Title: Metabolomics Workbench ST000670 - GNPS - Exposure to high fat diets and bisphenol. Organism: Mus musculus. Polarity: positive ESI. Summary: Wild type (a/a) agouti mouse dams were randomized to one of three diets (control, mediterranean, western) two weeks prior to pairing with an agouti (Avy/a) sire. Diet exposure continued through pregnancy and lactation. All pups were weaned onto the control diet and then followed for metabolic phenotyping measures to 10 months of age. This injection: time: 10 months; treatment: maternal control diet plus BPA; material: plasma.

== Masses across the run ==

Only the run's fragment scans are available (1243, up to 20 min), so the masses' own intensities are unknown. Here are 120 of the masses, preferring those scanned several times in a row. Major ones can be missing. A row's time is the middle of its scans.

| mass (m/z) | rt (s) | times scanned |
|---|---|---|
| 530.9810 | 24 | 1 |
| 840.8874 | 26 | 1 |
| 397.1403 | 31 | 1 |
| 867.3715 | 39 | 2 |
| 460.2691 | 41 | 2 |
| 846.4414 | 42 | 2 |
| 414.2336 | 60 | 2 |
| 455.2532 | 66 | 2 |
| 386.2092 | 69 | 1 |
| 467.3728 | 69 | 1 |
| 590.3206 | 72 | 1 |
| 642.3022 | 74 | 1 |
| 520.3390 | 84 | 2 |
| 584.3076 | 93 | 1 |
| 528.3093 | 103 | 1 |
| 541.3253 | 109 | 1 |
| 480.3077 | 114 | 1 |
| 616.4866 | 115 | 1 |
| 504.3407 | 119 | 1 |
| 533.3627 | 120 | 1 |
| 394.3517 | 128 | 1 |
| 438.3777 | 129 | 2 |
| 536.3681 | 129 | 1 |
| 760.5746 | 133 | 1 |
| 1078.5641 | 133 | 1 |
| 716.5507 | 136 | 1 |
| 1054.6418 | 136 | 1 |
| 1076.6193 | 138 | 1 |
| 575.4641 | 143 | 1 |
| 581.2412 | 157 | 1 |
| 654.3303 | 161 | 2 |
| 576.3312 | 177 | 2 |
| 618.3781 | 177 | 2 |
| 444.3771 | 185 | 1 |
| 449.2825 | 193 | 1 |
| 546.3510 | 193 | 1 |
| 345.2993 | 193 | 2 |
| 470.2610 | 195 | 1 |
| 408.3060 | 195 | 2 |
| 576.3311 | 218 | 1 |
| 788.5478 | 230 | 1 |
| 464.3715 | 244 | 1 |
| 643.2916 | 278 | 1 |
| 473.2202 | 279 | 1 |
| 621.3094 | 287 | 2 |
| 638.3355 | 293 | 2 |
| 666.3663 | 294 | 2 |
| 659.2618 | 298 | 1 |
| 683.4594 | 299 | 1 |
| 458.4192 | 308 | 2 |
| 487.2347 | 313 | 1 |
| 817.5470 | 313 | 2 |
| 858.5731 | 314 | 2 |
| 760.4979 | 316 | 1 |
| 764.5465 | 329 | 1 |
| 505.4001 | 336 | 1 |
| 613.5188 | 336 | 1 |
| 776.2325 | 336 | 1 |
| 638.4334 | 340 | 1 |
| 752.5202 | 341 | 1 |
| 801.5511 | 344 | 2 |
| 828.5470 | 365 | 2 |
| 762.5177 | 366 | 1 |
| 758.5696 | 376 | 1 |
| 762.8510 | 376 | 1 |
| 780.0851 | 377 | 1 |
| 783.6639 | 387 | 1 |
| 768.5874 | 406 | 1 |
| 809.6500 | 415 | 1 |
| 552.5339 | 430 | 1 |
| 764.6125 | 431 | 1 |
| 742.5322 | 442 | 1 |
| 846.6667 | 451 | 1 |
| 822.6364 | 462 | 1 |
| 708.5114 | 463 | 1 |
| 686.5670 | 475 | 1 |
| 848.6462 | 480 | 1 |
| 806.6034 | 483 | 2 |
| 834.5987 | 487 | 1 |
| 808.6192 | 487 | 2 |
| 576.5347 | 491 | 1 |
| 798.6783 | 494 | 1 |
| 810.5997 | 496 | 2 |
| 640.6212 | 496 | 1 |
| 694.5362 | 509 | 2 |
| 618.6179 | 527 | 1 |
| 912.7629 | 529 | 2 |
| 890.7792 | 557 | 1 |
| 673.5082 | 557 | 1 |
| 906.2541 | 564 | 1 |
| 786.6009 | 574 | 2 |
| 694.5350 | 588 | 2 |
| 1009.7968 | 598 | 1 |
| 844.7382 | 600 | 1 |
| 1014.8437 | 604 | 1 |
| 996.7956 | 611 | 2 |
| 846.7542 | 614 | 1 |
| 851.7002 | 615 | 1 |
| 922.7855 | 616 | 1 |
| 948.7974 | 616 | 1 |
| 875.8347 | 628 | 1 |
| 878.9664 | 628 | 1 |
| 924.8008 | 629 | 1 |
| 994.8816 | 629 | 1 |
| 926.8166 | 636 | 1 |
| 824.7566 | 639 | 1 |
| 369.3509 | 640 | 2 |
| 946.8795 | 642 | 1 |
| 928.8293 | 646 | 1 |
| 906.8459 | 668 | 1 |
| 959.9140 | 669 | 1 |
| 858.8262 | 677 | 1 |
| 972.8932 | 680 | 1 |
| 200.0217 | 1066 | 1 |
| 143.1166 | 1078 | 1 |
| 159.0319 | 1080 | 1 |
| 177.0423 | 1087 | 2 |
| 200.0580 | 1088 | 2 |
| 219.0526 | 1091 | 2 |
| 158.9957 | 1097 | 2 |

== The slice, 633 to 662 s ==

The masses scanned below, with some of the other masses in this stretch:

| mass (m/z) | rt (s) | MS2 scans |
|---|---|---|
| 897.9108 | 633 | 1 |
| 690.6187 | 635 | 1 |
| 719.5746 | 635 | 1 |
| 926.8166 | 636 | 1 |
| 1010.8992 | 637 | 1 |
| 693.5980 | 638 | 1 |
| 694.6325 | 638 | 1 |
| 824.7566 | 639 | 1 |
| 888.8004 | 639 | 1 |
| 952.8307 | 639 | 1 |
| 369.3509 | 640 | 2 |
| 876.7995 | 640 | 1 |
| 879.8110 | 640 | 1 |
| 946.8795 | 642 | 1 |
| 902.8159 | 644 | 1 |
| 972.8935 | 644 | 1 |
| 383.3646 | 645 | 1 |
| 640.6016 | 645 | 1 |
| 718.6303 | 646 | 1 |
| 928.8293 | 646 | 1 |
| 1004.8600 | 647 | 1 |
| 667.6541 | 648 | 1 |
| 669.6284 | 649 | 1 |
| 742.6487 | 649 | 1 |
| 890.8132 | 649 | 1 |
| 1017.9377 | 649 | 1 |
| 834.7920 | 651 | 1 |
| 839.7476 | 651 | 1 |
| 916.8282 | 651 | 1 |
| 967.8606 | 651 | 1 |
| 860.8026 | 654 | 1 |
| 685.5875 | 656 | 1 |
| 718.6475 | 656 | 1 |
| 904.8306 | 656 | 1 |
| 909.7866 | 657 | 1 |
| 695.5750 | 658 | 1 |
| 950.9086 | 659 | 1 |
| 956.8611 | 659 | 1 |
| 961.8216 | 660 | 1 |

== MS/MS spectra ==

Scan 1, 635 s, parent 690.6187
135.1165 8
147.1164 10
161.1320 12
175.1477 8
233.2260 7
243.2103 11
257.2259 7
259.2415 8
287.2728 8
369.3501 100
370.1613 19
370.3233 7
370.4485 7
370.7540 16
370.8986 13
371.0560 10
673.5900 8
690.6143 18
cholesteryl ester; CE 20:4; C47H76O2; [M+NH4]+.
Assigned peaks:
135.1165 C10H15+
147.1164 C11H15+
161.1320 C12H17+
175.1477 C13H19+
233.2260 C17H29+
243.2103 C18H27+
257.2259 C19H29+
259.2415 C19H31+
287.2728 C21H35+
369.3501 C27H45+
673.5900 C47H77O2+
690.6143 precursor

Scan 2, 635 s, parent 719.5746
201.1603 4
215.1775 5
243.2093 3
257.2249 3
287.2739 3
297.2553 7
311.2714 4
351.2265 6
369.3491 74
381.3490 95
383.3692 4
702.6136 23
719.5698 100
A weak lead: CE 22:6, C49H76O2, [M+Na]+.
Assigned peaks:
351.2265 C22H32NaO2+
719.5698 precursor

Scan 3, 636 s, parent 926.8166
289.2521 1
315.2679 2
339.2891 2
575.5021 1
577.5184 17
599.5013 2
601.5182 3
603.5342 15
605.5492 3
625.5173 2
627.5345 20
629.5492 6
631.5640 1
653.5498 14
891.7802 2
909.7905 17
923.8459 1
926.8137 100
triacylglycerol; TG 56:5; C59H104O6; [M+NH4]+.
Assigned peaks:
289.2521 C20H33O+
315.2679 C22H35O+
339.2891 C21H39O3+
575.5021 C37H67O4+
577.5184 C37H69O4+
599.5013 C39H67O4+
601.5182 C39H69O4+
603.5342 C39H71O4+
605.5492 C39H73O4+
625.5173 C41H69O4+
627.5345 C41H71O4+
629.5492 C41H73O4+
631.5640 C41H75O4+
653.5498 C43H73O4+
891.7802 C59H103O5+
909.7905 C59H105O6+
926.8137 precursor

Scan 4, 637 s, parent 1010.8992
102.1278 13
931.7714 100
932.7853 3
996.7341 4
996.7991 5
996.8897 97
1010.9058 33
Best ion formula, uncertain: C65H118NO6+. The selected precursor is its M+2 isotope peak.

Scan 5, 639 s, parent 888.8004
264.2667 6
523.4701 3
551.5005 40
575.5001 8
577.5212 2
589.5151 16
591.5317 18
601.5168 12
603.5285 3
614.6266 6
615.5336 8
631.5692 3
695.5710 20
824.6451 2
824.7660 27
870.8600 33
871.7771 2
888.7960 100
The ion is C56H106NO6+. Class: Glycerolipids.
Assigned peaks:
264.2667 C18H34N+
523.4701 C33H63O4+
551.5005 C35H67O4+
575.5001 C37H67O4+
577.5212 C37H69O4+
589.5151 C38H69O4+
591.5317 C38H71O4+
601.5168 C39H69O4+
615.5336 C40H71O4+
824.7660 C51H102NO6+
871.7771 C56H103O6+
888.7960 precursor

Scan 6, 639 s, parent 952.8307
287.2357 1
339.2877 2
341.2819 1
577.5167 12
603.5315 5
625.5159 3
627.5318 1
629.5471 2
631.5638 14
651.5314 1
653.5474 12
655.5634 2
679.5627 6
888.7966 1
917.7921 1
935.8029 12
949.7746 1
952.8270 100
Level 3: TG 58:6 | C61H106O6 | [M+NH4]+. Sum composition; the individual chains are not resolved.
Assigned peaks:
287.2357 C20H31O+
339.2877 C21H39O3+
341.2819 C24H37O+
577.5167 C37H69O4+
603.5315 C39H71O4+
625.5159 C41H69O4+
627.5318 C41H71O4+
629.5471 C41H73O4+
631.5638 C41H75O4+
651.5314 C43H71O4+
653.5474 C43H73O4+
655.5634 C43H75O4+
679.5627 C45H75O4+
888.7966 C56H106NO6+
917.7921 C61H105O5+
935.8029 C61H107O6+
952.8270 precursor

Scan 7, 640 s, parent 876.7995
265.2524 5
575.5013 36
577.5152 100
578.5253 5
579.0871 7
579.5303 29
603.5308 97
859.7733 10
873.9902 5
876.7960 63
triacylglycerol; TG 52:2; C55H102O6; [M+NH4]+.
Assigned peaks:
265.2524 C18H33O+
575.5013 C37H67O4+
577.5152 C37H69O4+
579.5303 C37H71O4+
603.5308 C39H71O4+
859.7733 C55H103O6+
876.7960 precursor

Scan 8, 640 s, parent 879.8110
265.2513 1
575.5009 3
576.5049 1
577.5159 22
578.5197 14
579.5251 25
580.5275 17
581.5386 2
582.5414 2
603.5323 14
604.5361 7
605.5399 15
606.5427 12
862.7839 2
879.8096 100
Ion C54H107N2O6+; neutral C54H103NO6, RDBE 4; structure open.
Assigned peaks:
575.5009 C32H67N2O6+
580.5275 C36H70NO4+
582.5414 C36H72NO4+
603.5323 C34H71N2O6+
605.5399 C38H71NO4+•
606.5427 C38H72NO4+
862.7839 C54H104NO6+
879.8096 precursor

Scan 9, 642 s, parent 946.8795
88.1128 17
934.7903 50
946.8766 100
Best ion formula, uncertain: C60H116NO6+.

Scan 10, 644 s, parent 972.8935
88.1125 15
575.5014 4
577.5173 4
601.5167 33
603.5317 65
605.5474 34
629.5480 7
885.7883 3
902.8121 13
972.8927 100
The ion is C62H118NO6+. Class: Glycerolipids.
Assigned peaks:
575.5014 C37H67O4+
577.5173 C37H69O4+
601.5167 C39H69O4+
603.5317 C39H71O4+
605.5474 C39H73O4+
629.5480 C41H73O4+
885.7883 C57H105O6+
902.8121 C57H108NO6+
972.8927 precursor

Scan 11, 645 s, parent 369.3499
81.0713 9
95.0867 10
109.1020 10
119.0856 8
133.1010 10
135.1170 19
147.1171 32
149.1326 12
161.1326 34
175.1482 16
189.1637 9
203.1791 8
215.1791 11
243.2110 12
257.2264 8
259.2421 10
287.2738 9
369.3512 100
The ion is C27H45+.
Assigned peaks:
109.1020 C8H13+
119.0856 C9H11+
133.1010 C10H13+
135.1170 C10H15+
147.1171 C11H15+
149.1326 C11H17+
161.1326 C12H17+
175.1482 C13H19+
189.1637 C14H21+
203.1791 C15H23+
215.1791 C16H23+
243.2110 C18H27+
257.2264 C19H29+
259.2421 C19H31+
287.2738 C21H35+
369.3512 precursor

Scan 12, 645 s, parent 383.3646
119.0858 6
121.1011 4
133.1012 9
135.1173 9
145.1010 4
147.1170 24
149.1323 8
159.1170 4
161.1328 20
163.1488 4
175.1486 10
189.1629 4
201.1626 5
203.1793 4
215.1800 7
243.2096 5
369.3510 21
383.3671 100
The ion is C28H47+.
Assigned peaks:
119.0858 C9H11+
121.1011 C9H13+
133.1012 C10H13+
135.1173 C10H15+
145.1010 C11H13+
147.1170 C11H15+
149.1323 C11H17+
159.1170 C12H15+
161.1328 C12H17+
163.1488 C12H19+
175.1486 C13H19+
189.1629 C14H21+
201.1626 C15H21+
203.1793 C15H23+
215.1800 C16H23+
243.2096 C18H27+
369.3510 C27H45+
383.3671 precursor

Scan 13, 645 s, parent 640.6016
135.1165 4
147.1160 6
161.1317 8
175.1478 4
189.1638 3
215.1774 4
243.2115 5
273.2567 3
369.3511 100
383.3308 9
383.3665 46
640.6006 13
Lipid: CE 16:1 (C43H74O2, [M+NH4]+).
Assigned peaks:
135.1165 C10H15+
147.1160 C11H15+
161.1317 C12H17+
175.1478 C13H19+
243.2115 C18H27+
369.3511 C27H45+
383.3308 C27H43O+
383.3665 C28H47+
640.6006 precursor

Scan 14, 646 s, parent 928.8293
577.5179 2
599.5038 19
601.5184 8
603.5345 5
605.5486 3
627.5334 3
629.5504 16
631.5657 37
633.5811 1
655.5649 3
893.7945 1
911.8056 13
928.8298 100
Level 3: TG 56:4 | C59H106O6 | [M+NH4]+.
Assigned peaks:
577.5179 C37H69O4+
599.5038 C39H67O4+
601.5184 C39H69O4+
603.5345 C39H71O4+
605.5486 C39H73O4+
627.5334 C41H71O4+
629.5504 C41H73O4+
631.5657 C41H75O4+
655.5649 C43H75O4+
911.8056 C59H107O6+
928.8298 precursor

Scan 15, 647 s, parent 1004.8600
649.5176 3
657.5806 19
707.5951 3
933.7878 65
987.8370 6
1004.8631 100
[M+NH4]+ of TG 62:8, C65H110O6 (rule-based lipid annotation).
Assigned peaks:
649.5176 C43H69O4+
657.5806 C43H77O4+
707.5951 C47H79O4+
933.7878 C61H105O6+
987.8370 C65H111O6+
1004.8631 precursor

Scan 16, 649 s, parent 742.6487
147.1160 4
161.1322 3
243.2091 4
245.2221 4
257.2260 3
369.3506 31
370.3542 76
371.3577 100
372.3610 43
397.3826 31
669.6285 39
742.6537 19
The ion is C51H84NO2+. This scan alone may not settle the call.

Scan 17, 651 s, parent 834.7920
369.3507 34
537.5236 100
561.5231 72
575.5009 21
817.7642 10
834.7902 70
Likely formula C53H100O5 ([M+NH4]+, ion C53H104NO5+).
Assigned peaks:
369.3507 C27H45+
537.5236 C35H69O3+
561.5231 C37H69O3+
817.7642 C53H101O5+
834.7902 precursor

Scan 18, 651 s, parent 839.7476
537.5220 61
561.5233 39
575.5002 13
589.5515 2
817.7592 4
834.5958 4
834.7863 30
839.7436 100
Comes out with scan 17, and together they fit one molecule, C53H100O5, as [M+NH4]+ there and [M+Na]+ here. So this ion is probably C53H100NaO5+.
Assigned peaks:
537.5220 C35H69O3+
839.7436 precursor

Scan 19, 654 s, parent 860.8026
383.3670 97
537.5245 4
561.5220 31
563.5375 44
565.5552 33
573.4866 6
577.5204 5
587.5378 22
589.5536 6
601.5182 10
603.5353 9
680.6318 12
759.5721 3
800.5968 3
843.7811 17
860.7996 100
Likely formula C55H102O5 ([M+NH4]+, ion C55H106NO5+).
Assigned peaks:
383.3670 C28H47+
561.5220 C37H69O3+
563.5375 C37H71O3+
565.5552 C37H73O3+
577.5204 C37H69O4+
587.5378 C39H71O3+
589.5536 C39H73O3+
603.5353 C39H71O4+
843.7811 C55H103O5+
860.7996 precursor

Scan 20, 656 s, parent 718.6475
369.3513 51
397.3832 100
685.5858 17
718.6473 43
Level 3: CE 22:4 | C49H80O2 | [M+NH4]+.
Assigned peaks:
369.3513 C27H45+
397.3832 C29H49+
718.6473 precursor

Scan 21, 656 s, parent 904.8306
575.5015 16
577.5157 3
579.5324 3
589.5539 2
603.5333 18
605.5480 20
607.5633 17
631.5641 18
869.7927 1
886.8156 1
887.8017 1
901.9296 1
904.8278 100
[M+NH4]+ of TG 54:2, C57H106O6 (rule-based lipid annotation).
Assigned peaks:
575.5015 C37H67O4+
577.5157 C37H69O4+
579.5324 C37H71O4+
589.5539 C39H73O3+
603.5333 C39H71O4+
605.5480 C39H73O4+
607.5633 C39H75O4+
631.5641 C41H75O4+
886.8156 C57H108NO5+
887.8017 C57H107O6+
904.8278 precursor

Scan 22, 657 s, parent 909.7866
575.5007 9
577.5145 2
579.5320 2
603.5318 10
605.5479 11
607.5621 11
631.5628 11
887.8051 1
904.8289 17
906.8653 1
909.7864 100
Comes out with scan 21, and together they fit one molecule, C57H106O6, as [M+NH4]+ there and [M+Na]+ here. The ion is then C57H106NaO6+.

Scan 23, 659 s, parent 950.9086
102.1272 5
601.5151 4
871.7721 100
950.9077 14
Best ion formula, uncertain: C60H120NO6+. This scan alone may not settle the call. Much of the strong signal is not assigned to this ion.

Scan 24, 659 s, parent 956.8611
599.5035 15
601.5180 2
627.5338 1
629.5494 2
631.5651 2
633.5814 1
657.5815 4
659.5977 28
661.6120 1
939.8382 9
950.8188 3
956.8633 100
triacylglycerol; TG 58:4; C61H110O6; [M+NH4]+.
Assigned peaks:
599.5035 C39H67O4+
601.5180 C39H69O4+
629.5494 C41H73O4+
631.5651 C41H75O4+
657.5815 C43H77O4+
659.5977 C43H79O4+
939.8382 C61H111O6+
956.8633 precursor

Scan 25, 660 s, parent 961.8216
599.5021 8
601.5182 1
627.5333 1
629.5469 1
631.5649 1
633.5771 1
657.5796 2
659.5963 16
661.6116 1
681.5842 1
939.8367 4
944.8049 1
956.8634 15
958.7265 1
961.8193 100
Comes out with scan 24, and the two masses fit one molecule, C61H110O6, as [M+NH4]+ there and [M+Na]+ here. That would make the ion C61H110NaO6+.

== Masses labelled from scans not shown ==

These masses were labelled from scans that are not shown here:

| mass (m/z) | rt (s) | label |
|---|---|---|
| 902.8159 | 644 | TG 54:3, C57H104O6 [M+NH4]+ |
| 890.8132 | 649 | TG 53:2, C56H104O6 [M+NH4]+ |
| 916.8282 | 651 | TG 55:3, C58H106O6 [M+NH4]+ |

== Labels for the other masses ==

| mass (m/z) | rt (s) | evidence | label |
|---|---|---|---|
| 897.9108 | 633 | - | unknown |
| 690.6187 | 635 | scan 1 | CE 20:4, C47H76O2 [M+NH4]+ |
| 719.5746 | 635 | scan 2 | tentatively CE 22:6, C49H76O2 [M+Na]+ |
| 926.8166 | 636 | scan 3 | TG 56:5, C59H104O6 [M+NH4]+ |
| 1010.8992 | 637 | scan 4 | perhaps an isotope peak of C65H118NO6+ |
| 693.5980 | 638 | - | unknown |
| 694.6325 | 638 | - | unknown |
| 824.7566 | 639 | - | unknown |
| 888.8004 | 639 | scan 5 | C56H106NO6+ |
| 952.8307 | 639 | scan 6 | TG 58:6, C61H106O6 [M+NH4]+ |
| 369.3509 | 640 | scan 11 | C27H45+ |
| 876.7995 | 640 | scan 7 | TG 52:2, C55H102O6 [M+NH4]+ |
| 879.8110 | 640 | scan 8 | C54H107N2O6+ |
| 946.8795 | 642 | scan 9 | tentatively C60H116NO6+ |
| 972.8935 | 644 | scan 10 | C62H118NO6+ |
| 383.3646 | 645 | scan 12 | C28H47+ |
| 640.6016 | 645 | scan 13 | CE 16:1, C43H74O2 [M+NH4]+ |
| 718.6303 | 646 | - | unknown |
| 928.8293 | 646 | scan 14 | TG 56:4, C59H106O6 [M+NH4]+ |
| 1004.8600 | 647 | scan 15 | TG 62:8, C65H110O6 [M+NH4]+ |
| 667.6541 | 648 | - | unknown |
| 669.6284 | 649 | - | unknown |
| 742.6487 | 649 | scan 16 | probably C51H84NO2+ |
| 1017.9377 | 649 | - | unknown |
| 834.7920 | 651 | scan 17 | probably C53H100O5 [M+NH4]+ |
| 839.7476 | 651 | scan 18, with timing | probably [M+Na]+ of the molecule that gives 834.7920 (C53H100O5) |
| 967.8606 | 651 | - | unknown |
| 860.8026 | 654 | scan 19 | probably C55H102O5 [M+NH4]+ |
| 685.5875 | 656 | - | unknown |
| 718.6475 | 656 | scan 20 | CE 22:4, C49H80O2 [M+NH4]+ |
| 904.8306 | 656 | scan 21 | TG 54:2, C57H106O6 [M+NH4]+ |
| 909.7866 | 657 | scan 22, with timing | probably [M+Na]+ of the molecule that gives 904.8306 (TG 54:2) |
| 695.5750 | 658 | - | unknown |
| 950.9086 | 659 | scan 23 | tentatively C60H120NO6+ (the spectrum may be mixed) |
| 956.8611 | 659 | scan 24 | TG 58:4, C61H110O6 [M+NH4]+ |
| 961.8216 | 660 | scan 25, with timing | probably [M+Na]+ of the molecule that gives 956.8611 (TG 58:4) |

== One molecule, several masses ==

- At 651 s, 2 masses probably come from one molecule, C53H100O5: 834.7920 [M+NH4]+ and 839.7476 [M+Na]+.
- At 656 s, 2 masses probably come from one molecule, TG 54:2 (C57H106O6): 904.8306 [M+NH4]+ and 909.7866 [M+Na]+.
- At 659 s, 2 masses probably come from one molecule, TG 58:4 (C61H110O6): 956.8611 [M+NH4]+ and 961.8216 [M+Na]+.